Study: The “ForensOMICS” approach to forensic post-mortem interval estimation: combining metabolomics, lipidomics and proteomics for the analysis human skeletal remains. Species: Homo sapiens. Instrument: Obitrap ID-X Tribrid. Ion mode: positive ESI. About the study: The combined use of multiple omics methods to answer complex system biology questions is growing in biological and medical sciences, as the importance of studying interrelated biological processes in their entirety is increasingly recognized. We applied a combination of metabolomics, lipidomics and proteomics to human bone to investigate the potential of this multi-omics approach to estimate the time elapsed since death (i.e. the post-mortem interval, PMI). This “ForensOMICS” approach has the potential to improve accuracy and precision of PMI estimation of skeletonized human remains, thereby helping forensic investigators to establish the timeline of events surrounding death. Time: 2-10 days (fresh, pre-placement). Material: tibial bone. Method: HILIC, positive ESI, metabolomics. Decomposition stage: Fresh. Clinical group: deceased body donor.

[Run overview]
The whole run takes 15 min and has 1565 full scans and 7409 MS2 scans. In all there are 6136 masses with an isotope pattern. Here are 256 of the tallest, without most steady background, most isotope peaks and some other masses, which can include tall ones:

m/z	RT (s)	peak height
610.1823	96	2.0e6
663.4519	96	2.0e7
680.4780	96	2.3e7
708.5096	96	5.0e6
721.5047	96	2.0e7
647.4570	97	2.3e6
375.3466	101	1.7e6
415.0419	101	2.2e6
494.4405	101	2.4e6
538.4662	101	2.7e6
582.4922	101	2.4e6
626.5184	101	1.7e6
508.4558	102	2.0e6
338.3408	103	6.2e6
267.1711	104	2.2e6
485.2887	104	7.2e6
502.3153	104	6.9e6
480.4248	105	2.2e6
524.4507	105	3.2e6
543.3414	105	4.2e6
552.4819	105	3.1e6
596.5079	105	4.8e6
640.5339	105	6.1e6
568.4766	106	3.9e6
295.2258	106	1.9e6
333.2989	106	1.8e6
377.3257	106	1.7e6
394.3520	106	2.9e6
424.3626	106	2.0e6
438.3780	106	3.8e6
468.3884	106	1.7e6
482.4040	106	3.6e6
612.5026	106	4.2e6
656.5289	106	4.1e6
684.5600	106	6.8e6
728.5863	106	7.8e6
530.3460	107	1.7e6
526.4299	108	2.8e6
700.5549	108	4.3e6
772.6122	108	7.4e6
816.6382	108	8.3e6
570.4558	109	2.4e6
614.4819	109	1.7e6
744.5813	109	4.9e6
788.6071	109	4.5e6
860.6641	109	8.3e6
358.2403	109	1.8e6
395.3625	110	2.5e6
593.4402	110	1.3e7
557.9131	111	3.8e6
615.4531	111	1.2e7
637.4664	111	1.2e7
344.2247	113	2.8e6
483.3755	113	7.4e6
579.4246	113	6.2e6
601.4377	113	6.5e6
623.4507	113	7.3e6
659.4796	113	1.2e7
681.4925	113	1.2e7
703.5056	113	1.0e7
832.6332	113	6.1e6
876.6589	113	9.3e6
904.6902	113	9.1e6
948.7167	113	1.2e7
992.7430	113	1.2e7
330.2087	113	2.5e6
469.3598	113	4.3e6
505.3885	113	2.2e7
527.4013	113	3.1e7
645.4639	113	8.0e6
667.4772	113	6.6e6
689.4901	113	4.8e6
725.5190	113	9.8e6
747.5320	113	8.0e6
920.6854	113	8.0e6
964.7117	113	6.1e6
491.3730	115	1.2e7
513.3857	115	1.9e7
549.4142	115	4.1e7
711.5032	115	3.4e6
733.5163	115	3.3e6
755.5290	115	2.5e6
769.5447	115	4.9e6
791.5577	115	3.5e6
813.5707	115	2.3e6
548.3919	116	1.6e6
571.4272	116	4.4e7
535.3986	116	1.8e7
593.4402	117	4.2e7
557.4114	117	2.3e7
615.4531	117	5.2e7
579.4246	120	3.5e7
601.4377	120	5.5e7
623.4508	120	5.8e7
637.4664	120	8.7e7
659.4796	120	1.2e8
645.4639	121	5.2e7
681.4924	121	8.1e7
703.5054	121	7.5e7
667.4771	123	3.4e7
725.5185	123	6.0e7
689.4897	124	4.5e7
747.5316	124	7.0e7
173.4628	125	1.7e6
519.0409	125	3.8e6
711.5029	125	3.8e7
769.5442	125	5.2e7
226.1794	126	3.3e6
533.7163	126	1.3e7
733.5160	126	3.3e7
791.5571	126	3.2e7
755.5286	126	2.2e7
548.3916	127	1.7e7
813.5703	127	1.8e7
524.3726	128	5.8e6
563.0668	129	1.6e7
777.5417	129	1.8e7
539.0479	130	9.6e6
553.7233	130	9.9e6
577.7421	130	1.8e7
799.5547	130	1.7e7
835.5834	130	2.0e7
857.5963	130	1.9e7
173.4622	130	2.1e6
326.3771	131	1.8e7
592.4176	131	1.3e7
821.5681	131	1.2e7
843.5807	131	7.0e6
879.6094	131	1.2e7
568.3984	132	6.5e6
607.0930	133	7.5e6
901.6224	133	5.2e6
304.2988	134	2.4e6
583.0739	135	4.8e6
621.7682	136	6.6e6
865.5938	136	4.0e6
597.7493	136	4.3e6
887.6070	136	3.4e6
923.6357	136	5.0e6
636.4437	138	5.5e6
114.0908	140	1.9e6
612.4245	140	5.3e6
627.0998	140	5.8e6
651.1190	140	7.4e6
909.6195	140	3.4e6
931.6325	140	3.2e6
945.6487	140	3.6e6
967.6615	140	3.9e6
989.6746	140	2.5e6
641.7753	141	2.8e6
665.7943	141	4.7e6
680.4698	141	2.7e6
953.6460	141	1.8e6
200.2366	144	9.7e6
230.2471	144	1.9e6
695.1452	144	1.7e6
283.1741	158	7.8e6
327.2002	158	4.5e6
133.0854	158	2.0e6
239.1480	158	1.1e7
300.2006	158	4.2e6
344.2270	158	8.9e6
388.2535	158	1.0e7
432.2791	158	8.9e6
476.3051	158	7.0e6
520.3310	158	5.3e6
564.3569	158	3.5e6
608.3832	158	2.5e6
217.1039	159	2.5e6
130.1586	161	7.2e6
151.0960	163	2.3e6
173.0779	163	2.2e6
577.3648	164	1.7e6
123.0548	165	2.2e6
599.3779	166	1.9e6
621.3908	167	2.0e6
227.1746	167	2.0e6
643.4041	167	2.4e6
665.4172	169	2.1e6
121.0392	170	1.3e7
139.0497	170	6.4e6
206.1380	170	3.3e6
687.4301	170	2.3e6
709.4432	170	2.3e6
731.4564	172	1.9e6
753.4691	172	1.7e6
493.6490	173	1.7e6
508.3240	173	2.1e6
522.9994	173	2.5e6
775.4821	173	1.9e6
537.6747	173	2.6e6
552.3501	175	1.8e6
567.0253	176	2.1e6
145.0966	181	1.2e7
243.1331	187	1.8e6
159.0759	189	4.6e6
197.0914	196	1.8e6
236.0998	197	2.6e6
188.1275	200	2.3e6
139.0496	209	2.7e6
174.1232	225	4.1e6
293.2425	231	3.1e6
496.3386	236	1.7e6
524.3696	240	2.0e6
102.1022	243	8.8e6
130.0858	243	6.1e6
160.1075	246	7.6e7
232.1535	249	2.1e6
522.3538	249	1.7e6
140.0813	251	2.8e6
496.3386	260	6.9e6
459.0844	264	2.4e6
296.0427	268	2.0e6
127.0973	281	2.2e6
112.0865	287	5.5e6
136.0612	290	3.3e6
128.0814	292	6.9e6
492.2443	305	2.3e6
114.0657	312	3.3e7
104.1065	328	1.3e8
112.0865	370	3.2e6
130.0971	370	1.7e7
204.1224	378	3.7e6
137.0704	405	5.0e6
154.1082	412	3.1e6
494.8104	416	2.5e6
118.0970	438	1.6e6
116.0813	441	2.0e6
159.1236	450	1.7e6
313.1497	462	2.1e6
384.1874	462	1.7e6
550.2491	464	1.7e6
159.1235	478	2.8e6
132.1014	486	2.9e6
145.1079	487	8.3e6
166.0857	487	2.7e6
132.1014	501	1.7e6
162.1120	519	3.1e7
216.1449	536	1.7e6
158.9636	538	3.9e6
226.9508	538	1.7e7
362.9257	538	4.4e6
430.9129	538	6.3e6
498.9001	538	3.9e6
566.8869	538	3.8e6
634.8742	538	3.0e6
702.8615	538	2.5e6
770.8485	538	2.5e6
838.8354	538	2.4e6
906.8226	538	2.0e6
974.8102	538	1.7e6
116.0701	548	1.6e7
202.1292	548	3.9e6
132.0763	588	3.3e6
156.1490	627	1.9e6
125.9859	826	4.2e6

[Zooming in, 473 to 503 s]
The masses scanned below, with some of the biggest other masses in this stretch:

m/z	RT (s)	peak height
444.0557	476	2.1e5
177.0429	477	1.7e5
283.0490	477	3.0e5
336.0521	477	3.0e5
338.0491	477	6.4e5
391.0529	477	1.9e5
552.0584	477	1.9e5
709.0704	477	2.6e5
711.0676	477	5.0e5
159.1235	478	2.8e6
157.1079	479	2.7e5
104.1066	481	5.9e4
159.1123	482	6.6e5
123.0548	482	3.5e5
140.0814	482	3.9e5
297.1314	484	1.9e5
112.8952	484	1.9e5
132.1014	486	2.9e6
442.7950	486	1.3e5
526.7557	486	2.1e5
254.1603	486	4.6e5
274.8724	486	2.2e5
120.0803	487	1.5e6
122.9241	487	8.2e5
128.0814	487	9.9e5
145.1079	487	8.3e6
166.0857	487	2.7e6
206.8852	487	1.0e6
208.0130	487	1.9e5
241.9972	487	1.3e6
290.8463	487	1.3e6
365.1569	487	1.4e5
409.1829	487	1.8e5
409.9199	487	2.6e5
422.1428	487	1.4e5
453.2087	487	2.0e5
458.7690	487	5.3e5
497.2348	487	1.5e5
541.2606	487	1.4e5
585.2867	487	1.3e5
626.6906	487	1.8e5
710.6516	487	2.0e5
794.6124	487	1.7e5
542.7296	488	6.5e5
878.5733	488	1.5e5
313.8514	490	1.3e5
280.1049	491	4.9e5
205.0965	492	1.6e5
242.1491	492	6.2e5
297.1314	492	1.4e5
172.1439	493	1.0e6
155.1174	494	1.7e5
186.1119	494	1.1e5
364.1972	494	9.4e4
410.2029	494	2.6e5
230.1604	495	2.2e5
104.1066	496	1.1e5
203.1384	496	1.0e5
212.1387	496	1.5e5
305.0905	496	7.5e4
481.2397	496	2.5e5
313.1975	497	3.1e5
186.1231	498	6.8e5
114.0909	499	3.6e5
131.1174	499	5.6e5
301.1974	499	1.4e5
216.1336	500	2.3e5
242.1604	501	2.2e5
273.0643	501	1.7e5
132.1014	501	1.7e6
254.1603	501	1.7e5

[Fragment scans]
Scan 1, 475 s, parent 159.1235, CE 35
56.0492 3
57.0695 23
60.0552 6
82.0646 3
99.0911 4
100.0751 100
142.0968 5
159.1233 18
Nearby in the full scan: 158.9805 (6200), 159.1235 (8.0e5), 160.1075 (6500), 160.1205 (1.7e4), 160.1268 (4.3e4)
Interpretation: Likely formula C6H14N4O ([M+H]+, ion C6H15N4O+).
Annotated peaks:
- 57.0695 = C4H9+ loss of C2H6N4O
- 100.0751 = C5H10NO+ loss of CH5N3
- 142.0968 = C6H12N3O+ loss of NH3
- 159.1233 = C6H15N4O+ precursor

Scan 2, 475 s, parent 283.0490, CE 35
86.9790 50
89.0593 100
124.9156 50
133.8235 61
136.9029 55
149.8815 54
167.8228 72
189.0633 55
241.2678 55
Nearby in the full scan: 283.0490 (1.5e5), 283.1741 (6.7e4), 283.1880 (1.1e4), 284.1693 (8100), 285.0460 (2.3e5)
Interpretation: Likely inorganic or metal-containing ion.

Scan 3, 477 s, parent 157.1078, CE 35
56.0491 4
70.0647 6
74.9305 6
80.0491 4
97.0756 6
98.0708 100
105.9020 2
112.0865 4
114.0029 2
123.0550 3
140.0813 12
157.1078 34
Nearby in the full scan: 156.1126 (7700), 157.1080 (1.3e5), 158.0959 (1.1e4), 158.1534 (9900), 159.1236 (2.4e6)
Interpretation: Ion formula C6H13N4O+; adduct and structure open.
Chance of each structure for C6H12N4O [M+H]+:
- 3-(4,5-dihydro-1H-imidazol-2-ylamino)propanamide, NC(=O)CCNC1=NCCN1: 0.15
- NC(=O)CC1CCN=C(N)N1 (in silico): 0.04
- NC(=O)CCN1CCN=C1N (in silico): 0.04
- not listed: 0.77
Annotated peaks:
- 56.0491 = C3H6N+ loss of C3H7N3O
- 70.0647 = C4H8N+ loss of C2H5N3O
- 97.0756 = C5H9N2+ loss of CH4N2O
- 98.0708 = C4H8N3+ loss of C2H5NO
- 140.0813 = C6H10N3O+ loss of NH3
- 157.1078 = C6H13N4O+ precursor

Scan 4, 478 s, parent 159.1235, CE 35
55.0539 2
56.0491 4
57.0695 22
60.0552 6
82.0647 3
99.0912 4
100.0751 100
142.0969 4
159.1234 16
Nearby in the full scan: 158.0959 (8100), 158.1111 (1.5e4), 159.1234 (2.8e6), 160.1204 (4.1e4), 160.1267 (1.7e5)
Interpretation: Likely formula C6H14N4O ([M+H]+, ion C6H15N4O+).
Annotated peaks:
- 57.0695 = C4H9+ loss of C2H6N4O
- 99.0912 = C5H11N2+ loss of CH4N2O
- 100.0751 = C5H10NO+ loss of CH5N3
- 142.0969 = C6H12N3O+ loss of NH3
- 159.1234 = C6H15N4O+ precursor

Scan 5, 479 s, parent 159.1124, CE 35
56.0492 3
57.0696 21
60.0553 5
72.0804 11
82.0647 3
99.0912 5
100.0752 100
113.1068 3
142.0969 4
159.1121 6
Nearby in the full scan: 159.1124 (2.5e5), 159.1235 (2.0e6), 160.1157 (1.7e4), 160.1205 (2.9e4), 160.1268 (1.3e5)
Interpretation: Likely formula C7H14N2O2 ([M+H]+, ion C7H15N2O2+).
Annotated peaks:
- 57.0696 = C4H9+ loss of C3H6N2O2
- 72.0804 = C4H10N+ loss of C3H5NO2
- 99.0912 = C5H11N2+ loss of C2H4O2
- 100.0752 = C5H10NO+ loss of C2H5NO
- 159.1121 = C7H15N2O2+ precursor

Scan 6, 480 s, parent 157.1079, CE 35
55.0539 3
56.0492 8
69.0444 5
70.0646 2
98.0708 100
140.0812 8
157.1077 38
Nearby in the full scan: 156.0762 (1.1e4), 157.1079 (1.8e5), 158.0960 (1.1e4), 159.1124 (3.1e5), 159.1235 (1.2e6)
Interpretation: Ion formula C6H13N4O+; adduct and structure open.
Chance of each structure for C6H12N4O [M+H]+:
- 3-(4,5-dihydro-1H-imidazol-2-ylamino)propanamide, NC(=O)CCNC1=NCCN1: 0.15
- NC(=O)CC1CCN=C(N)N1 (in silico): 0.04
- NC(=O)CCN1CCN=C1N (in silico): 0.04
- not listed: 0.77
Annotated peaks:
- 56.0492 = C3H6N+ loss of C3H7N3O
- 69.0444 = C3H5N2+ loss of C3H8N2O
- 98.0708 = C4H8N3+ loss of C2H5NO
- 140.0812 = C6H10N3O+ loss of NH3
- 157.1077 = C6H13N4O+ precursor

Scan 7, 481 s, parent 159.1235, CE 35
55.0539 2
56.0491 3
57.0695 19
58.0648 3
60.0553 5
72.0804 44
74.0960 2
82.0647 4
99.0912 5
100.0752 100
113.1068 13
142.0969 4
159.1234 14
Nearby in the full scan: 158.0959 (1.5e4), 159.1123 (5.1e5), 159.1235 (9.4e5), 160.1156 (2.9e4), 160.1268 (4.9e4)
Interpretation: Likely formula C6H14N4O ([M+H]+, ion C6H15N4O+).
Annotated peaks:
- 57.0695 = C4H9+ loss of C2H6N4O
- 72.0804 = C4H10N+ loss of C2H5N3O
- 99.0912 = C5H11N2+ loss of CH4N2O
- 100.0752 = C5H10NO+ loss of CH5N3
- 159.1234 = C6H15N4O+ precursor

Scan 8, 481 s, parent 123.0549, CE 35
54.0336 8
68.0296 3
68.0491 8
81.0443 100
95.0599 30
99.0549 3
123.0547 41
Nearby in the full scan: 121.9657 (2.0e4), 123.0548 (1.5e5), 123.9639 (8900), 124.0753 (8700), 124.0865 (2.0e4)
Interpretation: Ion formula C6H7N2O+; adduct and structure open.
Annotated peaks:
- 54.0336 = C3H4N+ loss of C3H3NO
- 68.0491 = C4H6N+ loss of C2HNO
- 81.0443 = C4H5N2+ loss of C2H2O
- 95.0599 = C5H7N2+ loss of CO
- 123.0547 = C6H7N2O+ precursor

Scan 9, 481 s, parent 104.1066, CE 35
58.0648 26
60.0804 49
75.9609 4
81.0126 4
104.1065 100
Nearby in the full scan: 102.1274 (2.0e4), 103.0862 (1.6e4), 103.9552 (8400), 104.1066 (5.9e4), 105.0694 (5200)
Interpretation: Ion formula C5H14NO+; adduct and structure open.
Annotated peaks:
- 58.0648 = C3H8N+ loss of C2H6O
- 60.0804 = C3H10N+ loss of C2H4O
- 104.1065 = C5H14NO+ precursor

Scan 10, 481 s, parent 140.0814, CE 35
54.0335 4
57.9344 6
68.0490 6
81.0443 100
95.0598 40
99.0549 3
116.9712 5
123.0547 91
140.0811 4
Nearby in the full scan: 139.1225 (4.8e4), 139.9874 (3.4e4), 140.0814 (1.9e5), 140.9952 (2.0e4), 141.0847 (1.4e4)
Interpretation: Ion formula C6H10N3O+; adduct and structure open.
Annotated peaks:
- 68.0490 = C4H6N+ loss of C2H4N2O
- 81.0443 = C4H5N2+ loss of C2H5NO
- 95.0598 = C5H7N2+ loss of CH3NO
- 123.0547 = C6H7N2O+ loss of NH3
- 140.0811 = C6H10N3O+ precursor

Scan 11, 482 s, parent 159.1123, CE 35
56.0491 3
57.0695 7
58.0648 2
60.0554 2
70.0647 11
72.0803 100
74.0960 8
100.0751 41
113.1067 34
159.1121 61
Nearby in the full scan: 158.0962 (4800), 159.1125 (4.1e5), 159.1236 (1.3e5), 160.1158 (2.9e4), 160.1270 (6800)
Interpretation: Likely formula C7H14N2O2 ([M+H]+, ion C7H15N2O2+).
Chance of each structure for C7H14N2O2 [M+H]+:
- CC(=O)C(=O)NCCCCN (in silico): 0.09
- 2-formamido-N,3-dimethylbutanamide, CNC(=O)C(NC=O)C(C)C: 0.03
- not listed: 0.88
Annotated peaks:
- 57.0695 = C4H9+ loss of C3H6N2O2
- 70.0647 = C4H8N+ loss of C3H7NO2
- 72.0803 = C4H10N+ loss of C3H5NO2
- 74.0960 = C4H12N+ loss of C3H3NO2
- 100.0751 = C5H10NO+ loss of C2H5NO
- 113.1067 = C6H13N2+ loss of CH2O2
- 159.1121 = C7H15N2O2+ precursor

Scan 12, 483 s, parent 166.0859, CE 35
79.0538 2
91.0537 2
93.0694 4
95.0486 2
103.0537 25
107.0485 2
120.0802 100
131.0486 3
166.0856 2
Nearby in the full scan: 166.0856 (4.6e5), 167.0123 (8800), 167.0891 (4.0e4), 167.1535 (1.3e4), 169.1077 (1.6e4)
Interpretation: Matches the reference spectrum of Phenylalanine. Formula C9H11NO2, ion [M+H]+, structure NC(Cc1ccccc1)C(=O)O.
Annotated peaks:
- 79.0538 = C6H7+ loss of C3H5NO2
- 91.0537 = C7H7+ loss of C2H5NO2
- 93.0694 = C7H9+ loss of C2H3NO2
- 103.0537 = C8H7+ loss of CH5NO2
- 107.0485 = C7H7O+ loss of C2H5NO
- 120.0802 = C8H10N+ loss of CH2O2
- 131.0486 = C9H7O+ loss of H2O + NH3
- 166.0856 = C9H12NO2+ precursor

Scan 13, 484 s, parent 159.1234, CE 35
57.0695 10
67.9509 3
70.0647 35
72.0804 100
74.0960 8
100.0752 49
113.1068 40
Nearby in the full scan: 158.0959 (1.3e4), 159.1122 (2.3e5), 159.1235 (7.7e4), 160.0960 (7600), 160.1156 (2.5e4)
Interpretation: Likely formula C6H14N4O ([M+H]+, ion C6H15N4O+).
Annotated peaks:
- 57.0695 = C4H9+ loss of C2H6N4O
- 70.0647 = C4H8N+ loss of C2H7N3O
- 72.0804 = C4H10N+ loss of C2H5N3O
- 74.0960 = C4H12N+ loss of C2H3N3O
- 100.0752 = C5H10NO+ loss of CH5N3

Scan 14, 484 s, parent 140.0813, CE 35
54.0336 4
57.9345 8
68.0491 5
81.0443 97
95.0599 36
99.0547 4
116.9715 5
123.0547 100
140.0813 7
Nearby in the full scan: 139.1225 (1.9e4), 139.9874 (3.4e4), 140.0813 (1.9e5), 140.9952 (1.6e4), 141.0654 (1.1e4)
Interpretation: Ion formula C6H10N3O+; adduct and structure open.
Annotated peaks:
- 68.0491 = C4H6N+ loss of C2H4N2O
- 81.0443 = C4H5N2+ loss of C2H5NO
- 95.0599 = C5H7N2+ loss of CH3NO
- 123.0547 = C6H7N2O+ loss of NH3
- 140.0813 = C6H10N3O+ precursor

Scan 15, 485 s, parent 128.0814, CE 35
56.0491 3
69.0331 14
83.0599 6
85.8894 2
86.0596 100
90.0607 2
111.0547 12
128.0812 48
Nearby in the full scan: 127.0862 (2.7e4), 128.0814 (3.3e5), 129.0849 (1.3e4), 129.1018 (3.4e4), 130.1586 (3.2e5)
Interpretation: Ion formula C5H10N3O+; adduct and structure open.
Annotated peaks:
- 69.0331 = C4H5O+ loss of CH5N3
- 83.0599 = C4H7N2+ loss of CH3NO
- 86.0596 = C4H8NO+ loss of CH2N2
- 111.0547 = C5H7N2O+ loss of NH3
- 128.0812 = C5H10N3O+ precursor

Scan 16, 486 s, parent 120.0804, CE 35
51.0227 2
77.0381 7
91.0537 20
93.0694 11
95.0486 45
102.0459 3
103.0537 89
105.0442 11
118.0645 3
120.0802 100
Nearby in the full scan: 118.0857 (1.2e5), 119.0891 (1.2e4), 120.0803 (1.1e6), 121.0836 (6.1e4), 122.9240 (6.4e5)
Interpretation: Appears at about the same time as scan 12, which has this ion among its fragments, so it may be a piece broken off in the ion source. Going by this scan only: Ion formula C8H10N+; adduct and structure open. May be an in-source fragment.
Annotated peaks:
- 77.0381 = C6H5+ loss of C2H5N
- 91.0537 = C7H7+ loss of CH3N
- 93.0694 = C7H9+ loss of HCN
- 103.0537 = C8H7+ loss of NH3
- 120.0802 = C8H10N+ precursor

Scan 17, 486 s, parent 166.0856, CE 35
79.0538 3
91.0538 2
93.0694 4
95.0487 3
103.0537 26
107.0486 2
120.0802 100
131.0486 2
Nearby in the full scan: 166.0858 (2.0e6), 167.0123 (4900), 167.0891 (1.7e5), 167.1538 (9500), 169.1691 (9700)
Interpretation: C9H11NO2, seen as [M+H]+. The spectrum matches Phenylalanine, NC(Cc1ccccc1)C(=O)O (MSI level 2).
Annotated peaks:
- 79.0538 = C6H7+ loss of C3H5NO2
- 91.0538 = C7H7+ loss of C2H5NO2
- 93.0694 = C7H9+ loss of C2H3NO2
- 95.0487 = C6H7O+ loss of C3H5NO
- 103.0537 = C8H7+ loss of CH5NO2
- 107.0486 = C7H7O+ loss of C2H5NO
- 120.0802 = C8H10N+ loss of CH2O2

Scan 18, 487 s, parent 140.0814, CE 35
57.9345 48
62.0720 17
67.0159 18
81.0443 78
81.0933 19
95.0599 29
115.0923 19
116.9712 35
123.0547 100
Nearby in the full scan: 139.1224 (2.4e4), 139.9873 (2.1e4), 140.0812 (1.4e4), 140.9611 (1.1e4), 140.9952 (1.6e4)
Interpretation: Likely formula C6H9N3O ([M+H]+, ion C6H10N3O+).
Chance of each structure for C6H9N3O [M+H]+:
- 3-(1H-imidazol-5-yl)propanamide, NC(=O)CCc1cnc[nH]1: 0.10
- not listed: 0.90
Annotated peaks:
- 81.0443 = C4H5N2+ loss of C2H5NO
- 95.0599 = C5H7N2+ loss of CH3NO
- 123.0547 = C6H7N2O+ loss of NH3

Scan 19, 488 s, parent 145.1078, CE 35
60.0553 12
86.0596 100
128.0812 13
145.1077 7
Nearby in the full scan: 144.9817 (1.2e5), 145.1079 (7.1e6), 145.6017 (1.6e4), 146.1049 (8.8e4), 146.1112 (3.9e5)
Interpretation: [M+H]+ of C5H12N4O, probably 4-guanidinobutanamide, NC(=O)CCCN=C(N)N.
Chance of each structure for C5H12N4O [M+H]+:
- 4-guanidinobutanamide, NC(=O)CCCN=C(N)N: 0.82
- not listed: 0.18
Annotated peaks:
- 86.0596 = C4H8NO+ (piece *CCCC(N)=O)
- 128.0812 = C5H10N3O+ loss of NH3
- 145.1077 = C5H13N4O+ precursor

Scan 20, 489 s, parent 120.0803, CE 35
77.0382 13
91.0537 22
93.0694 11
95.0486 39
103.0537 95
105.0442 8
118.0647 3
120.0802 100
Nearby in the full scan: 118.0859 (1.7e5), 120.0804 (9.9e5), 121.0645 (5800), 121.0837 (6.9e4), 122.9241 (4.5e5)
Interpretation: Comes out with scan 12, which has this ion among its fragments, so it may be a piece formed before the scan. Going by this scan only: Ion formula C8H10N+; adduct and structure open. May be an in-source fragment.
Annotated peaks:
- 77.0382 = C6H5+ loss of C2H5N
- 91.0537 = C7H7+ loss of CH3N
- 93.0694 = C7H9+ loss of HCN
- 103.0537 = C8H7+ loss of NH3
- 120.0802 = C8H10N+ precursor

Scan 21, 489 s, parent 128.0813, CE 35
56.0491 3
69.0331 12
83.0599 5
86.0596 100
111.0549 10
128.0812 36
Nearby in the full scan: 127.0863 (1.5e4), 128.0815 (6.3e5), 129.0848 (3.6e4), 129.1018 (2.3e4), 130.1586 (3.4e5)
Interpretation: Appears at about the same time as scan 19, and together they fit one molecule, C5H12N4O, as [M+H]+ there and [M+H-NH3]+ here. The ion is then C5H10N3O+.
Annotated peaks:
- 69.0331 = C4H5O+ loss of CH5N3
- 83.0599 = C4H7N2+ loss of CH3NO
- 86.0596 = C4H8NO+ loss of CH2N2
- 111.0549 = C5H7N2O+ loss of NH3
- 128.0812 = C5H10N3O+ precursor

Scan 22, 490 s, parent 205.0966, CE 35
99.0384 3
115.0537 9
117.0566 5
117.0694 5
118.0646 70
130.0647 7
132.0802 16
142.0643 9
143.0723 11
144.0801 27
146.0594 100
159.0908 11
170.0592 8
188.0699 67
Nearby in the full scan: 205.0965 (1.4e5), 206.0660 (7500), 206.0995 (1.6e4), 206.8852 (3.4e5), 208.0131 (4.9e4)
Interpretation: [M+H]+ of Tryptophan (C11H12N2O2); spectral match. NC(Cc1c[nH]c2ccccc12)C(=O)O.
Annotated peaks:
- 115.0537 = C9H7+ loss of C2H6N2O2
- 117.0694 = C9H9+ loss of C2H4N2O2
- 118.0646 = C8H8N+ (piece *c1c[nH]c2ccccc12)
- 130.0647 = C9H8N+ indolylmethyl (quinolinium)
- 132.0802 = C9H10N+ (piece *Cc1c[nH]c2ccccc12)
- 142.0643 = C10H8N+ loss of CH5NO2
- 143.0723 = C10H9N+•
- 144.0801 = C10H10N+ loss of CH3NO2
- 146.0594 = C9H8NO+ loss of C2H5NO
- 159.0908 = C10H11N2+ tryptophan immonium
- 170.0592 = C11H8NO+ loss of H2O + NH3
- 188.0699 = C11H10NO2+ loss of NH3

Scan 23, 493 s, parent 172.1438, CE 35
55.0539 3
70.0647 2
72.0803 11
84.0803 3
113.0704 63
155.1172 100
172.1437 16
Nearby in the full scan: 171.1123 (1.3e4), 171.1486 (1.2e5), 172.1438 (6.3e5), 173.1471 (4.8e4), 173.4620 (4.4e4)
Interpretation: Likely formula C8H17N3O ([M+H]+, ion C8H18N3O+).
Annotated peaks:
- 72.0803 = C4H10N+ loss of C4H8N2O
- 113.0704 = C5H9N2O+ loss of C3H9N
- 155.1172 = C8H15N2O+ loss of NH3
- 172.1437 = C8H18N3O+ precursor

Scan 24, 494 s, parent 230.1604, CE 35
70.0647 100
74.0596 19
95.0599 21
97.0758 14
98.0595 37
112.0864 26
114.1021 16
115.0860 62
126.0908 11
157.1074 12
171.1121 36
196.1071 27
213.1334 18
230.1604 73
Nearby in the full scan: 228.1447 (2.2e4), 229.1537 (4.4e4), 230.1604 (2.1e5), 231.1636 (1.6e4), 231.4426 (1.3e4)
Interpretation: Likely formula C9H19N5O2 ([M+H]+, ion C9H20N5O2+).
Chance of each structure for C9H19N5O2 [M+H]+:
- 2-amino-5-(diaminomethylideneamino)-N-propanoylpentanamide, CCC(=O)NC(=O)C(N)CCCN=C(N)N: 0.30
- CCC(=O)NC(CCCN=C(N)N)C(N)=O (in silico): 0.07
- CC(=O)CNC(=O)C(N)CCCN=C(N)N: 0.03
- not listed: 0.60
Annotated peaks:
- 70.0647 = C4H8N+ loss of C5H12N4O2
- 74.0596 = C3H8NO+ loss of C6H12N4O
- 95.0599 = C5H7N2+ loss of C4H13N3O2
- 97.0758 = C5H9N2+ loss of C4H11N3O2
- 98.0595 = C5H8NO+ loss of C4H12N4O
- 112.0864 = C5H10N3+ loss of C4H10N2O2
- 114.1021 = C5H12N3+ loss of C4H8N2O2
- 115.0860 = C5H11N2O+ loss of C4H9N3O
- 126.0908 = C7H12NO+ loss of C2H8N4O
- 157.1074 = C6H13N4O+ loss of C3H7NO
- 171.1121 = C8H15N2O2+ loss of CH5N3
- 213.1334 = C9H17N4O2+ loss of NH3
- 230.1604 = C9H20N5O2+ precursor

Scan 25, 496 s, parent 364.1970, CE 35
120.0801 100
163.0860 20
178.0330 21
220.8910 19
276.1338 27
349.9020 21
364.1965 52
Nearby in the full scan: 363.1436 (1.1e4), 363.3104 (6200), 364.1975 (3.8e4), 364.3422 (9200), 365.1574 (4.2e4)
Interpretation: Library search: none. No confident formula.

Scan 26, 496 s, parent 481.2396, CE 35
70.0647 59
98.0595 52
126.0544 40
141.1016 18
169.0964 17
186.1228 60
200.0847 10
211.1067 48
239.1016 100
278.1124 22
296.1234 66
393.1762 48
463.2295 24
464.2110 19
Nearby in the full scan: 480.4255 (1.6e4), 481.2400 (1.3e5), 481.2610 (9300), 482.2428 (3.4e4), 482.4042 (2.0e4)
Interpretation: Likely formula C21H32N6O7 ([M+H]+, ion C21H33N6O7+).
Chance of each structure for C21H32N6O7 [M+H]+:
- CC(NC(=O)C1CCCN1C(=O)CNC(=O)C1CC(O)CN1C(=O)C1CCCN1C=O)C(N)=O (in silico): 0.22
- not listed: 0.78
Annotated peaks:
- 70.0647 = C4H8N+
- 98.0595 = C5H8NO+
- 126.0544 = C6H8NO2+
- 141.1016 = C7H13N2O+
- 169.0964 = C8H13N2O2+
- 186.1228 = C8H16N3O2+
- 211.1067 = C10H15N2O3+
- 239.1016 = C11H15N2O4+
- 278.1124 = C13H16N3O4+
- 296.1234 = C13H18N3O5+ loss of C8H15N3O2
- 463.2295 = C21H31N6O6+ loss of H2O
- 464.2110 = C21H30N5O7+ loss of NH3

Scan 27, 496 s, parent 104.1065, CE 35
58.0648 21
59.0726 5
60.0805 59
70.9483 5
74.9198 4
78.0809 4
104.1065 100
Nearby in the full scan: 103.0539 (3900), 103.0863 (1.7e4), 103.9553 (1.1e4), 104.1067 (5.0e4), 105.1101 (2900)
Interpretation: Tentatively Choline, C[N+](C)(C)CCO (C5H14NO, [M]+).
Chance of each structure for C5H14NO [M]+:
- Choline, C[N+](C)(C)CCO: 0.58
- not listed: 0.42
Annotated peaks:
- 58.0648 = C3H8N+ loss of C2H6O
- 60.0805 = C3H10N+ loss of C2H4O
- 104.1065 = C5H14NO+ precursor

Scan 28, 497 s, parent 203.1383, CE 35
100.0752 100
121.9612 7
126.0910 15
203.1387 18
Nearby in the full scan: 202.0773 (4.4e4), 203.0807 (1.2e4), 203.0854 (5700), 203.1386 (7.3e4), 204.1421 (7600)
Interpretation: Ion formula C9H19N2O3+; adduct and structure open.
Annotated peaks:
- 100.0752 = C5H10NO+ loss of C4H9NO2
- 126.0910 = C7H12NO+ loss of C2H7NO2
- 203.1387 = C9H19N2O3+ precursor

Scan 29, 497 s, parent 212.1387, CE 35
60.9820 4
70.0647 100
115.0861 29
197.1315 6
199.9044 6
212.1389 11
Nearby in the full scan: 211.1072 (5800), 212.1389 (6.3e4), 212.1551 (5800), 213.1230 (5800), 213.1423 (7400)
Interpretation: Likely formula C10H17N3O2 ([M+H]+, ion C10H18N3O2+). Likely class: Carboxylic acids and derivatives.
Annotated peaks:
- 70.0647 = C4H8N+ loss of C6H10N2O2
- 115.0861 = C5H11N2O+ loss of C5H7NO
- 212.1389 = C10H18N3O2+ precursor

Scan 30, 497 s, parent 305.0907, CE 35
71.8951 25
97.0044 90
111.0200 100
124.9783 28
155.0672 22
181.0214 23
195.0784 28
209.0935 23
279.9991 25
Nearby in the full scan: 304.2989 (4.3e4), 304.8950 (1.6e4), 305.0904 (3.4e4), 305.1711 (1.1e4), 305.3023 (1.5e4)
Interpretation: Best ion formula, uncertain: C9H23O7P2+. The spectrum may be mixed.
Annotated peaks:
- 97.0044 = CH6O3P+
- 111.0200 = C2H8O3P+ loss of C7H15O4P
- 209.0935 = C8H18O4P+ loss of CH5O3P

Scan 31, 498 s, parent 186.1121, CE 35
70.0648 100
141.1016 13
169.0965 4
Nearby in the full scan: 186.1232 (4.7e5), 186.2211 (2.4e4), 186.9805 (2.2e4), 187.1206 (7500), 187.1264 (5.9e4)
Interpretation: Likely formula C9H15NO3 ([M+H]+, ion C9H16NO3+).
Annotated peaks:
- 70.0648 = C4H8N+ loss of C5H8O3

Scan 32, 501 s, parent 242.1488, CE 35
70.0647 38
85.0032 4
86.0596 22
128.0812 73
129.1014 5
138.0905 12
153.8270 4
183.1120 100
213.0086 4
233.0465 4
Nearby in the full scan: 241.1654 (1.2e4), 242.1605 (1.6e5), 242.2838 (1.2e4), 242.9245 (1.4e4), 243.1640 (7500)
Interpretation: Best ion formula, uncertain: C11H20N3O3+. The spectrum may be mixed.
Annotated peaks:
- 70.0647 = C4H8N+ loss of C7H12N2O3
- 85.0032 = C2HN2O2+ loss of C9H19NO
- 86.0596 = C4H8NO+ loss of C7H12N2O2
- 128.0812 = C5H10N3O+ loss of C6H10O2
- 129.1014 = C6H13N2O+ loss of C5H7NO2
- 138.0905 = C8H12NO+ loss of C3H8N2O2
- 183.1120 = C9H15N2O2+ loss of C2H5NO

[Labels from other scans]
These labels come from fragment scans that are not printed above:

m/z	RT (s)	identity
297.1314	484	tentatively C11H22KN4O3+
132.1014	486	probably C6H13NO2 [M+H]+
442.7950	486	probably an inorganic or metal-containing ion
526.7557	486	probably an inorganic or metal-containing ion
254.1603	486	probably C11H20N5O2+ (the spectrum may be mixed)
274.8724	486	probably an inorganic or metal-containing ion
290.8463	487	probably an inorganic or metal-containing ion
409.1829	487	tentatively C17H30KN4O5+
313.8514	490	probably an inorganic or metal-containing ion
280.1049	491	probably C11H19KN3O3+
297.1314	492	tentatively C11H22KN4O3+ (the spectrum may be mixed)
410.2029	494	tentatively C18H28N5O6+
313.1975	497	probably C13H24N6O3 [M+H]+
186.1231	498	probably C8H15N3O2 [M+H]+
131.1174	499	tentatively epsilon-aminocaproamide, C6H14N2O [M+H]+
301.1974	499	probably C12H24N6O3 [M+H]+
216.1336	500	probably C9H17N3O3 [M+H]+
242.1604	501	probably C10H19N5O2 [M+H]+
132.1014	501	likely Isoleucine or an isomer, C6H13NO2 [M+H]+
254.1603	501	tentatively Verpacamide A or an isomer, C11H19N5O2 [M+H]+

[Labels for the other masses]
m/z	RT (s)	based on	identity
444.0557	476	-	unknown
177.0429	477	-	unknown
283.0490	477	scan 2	probably an inorganic or metal-containing ion
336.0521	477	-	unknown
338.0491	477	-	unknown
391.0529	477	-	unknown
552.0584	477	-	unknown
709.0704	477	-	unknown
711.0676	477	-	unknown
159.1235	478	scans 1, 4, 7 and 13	probably C6H14N4O [M+H]+
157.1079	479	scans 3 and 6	C6H13N4O+
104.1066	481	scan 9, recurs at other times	C5H14NO+ (perhaps background, or a peak's tail)
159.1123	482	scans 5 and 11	probably C7H14N2O2 [M+H]+
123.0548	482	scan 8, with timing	probably [M+H-NH3]+ of the molecule that gives 140.0814 (C6H9N3O)
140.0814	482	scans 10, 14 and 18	probably C6H9N3O [M+H]+
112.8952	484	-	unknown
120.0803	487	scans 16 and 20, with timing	C8H10N+, probably an in-source fragment of the molecule that gives 166.0857 (putatively Phenylalanine)
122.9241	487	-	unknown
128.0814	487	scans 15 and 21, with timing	probably [M+H-NH3]+ of the molecule that gives 145.1079 (likely 4-guanidinobutanamide)
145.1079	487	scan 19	likely 4-guanidinobutanamide, C5H12N4O [M+H]+
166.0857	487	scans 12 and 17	putatively Phenylalanine, C9H11NO2 [M+H]+
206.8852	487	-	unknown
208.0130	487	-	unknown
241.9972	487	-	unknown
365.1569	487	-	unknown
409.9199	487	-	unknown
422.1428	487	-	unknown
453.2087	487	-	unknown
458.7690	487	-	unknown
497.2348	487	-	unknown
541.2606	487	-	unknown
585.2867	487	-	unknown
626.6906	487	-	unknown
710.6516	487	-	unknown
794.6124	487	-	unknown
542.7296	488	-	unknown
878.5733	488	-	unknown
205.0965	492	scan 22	putatively Tryptophan, C11H12N2O2 [M+H]+
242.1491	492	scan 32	tentatively C11H20N3O3+ (the spectrum may be mixed)
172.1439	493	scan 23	probably C8H17N3O [M+H]+
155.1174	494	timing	probably [M+H-NH3]+ of the molecule that gives 172.1439 (C8H17N3O)
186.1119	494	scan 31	probably C9H15NO3 [M+H]+
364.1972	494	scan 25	unknown
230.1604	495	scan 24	probably C9H19N5O2 [M+H]+
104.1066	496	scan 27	tentatively Choline, C5H14NO [M]+
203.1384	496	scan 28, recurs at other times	C9H19N2O3+ (perhaps background, or a peak's tail)
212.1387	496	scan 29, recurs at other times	probably C10H17N3O2 [M+H]+ (perhaps background, or a peak's tail)
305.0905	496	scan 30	tentatively C9H23O7P2+ (the spectrum may be mixed)
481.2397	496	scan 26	probably C21H32N6O7 [M+H]+
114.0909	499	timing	probably [M+H-NH3]+ of the molecule that gives 131.1174 (tentatively epsilon-aminocaproamide)
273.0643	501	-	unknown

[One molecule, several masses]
- At 482 s, 2 masses probably come from one molecule, C6H9N3O: 140.0814 [M+H]+ and 123.0548 [M+H-NH3]+.
- At 487 s, 2 masses probably come from one molecule, likely 4-guanidinobutanamide (C5H12N4O): 145.1079 [M+H]+ and 128.0814 [M+H-NH3]+.
- At 487 s, 2 masses probably come from one molecule, putatively Phenylalanine (C9H11NO2): 166.0857 [M+H]+ and 120.0803 fragment.
- At 493 s, 2 masses probably come from one molecule, C8H17N3O: 172.1439 [M+H]+ and 155.1174 [M+H-NH3]+.
- At 499 s, 2 masses probably come from one molecule, tentatively epsilon-aminocaproamide (C6H14N2O): 131.1174 [M+H]+ and 114.0909 [M+H-NH3]+.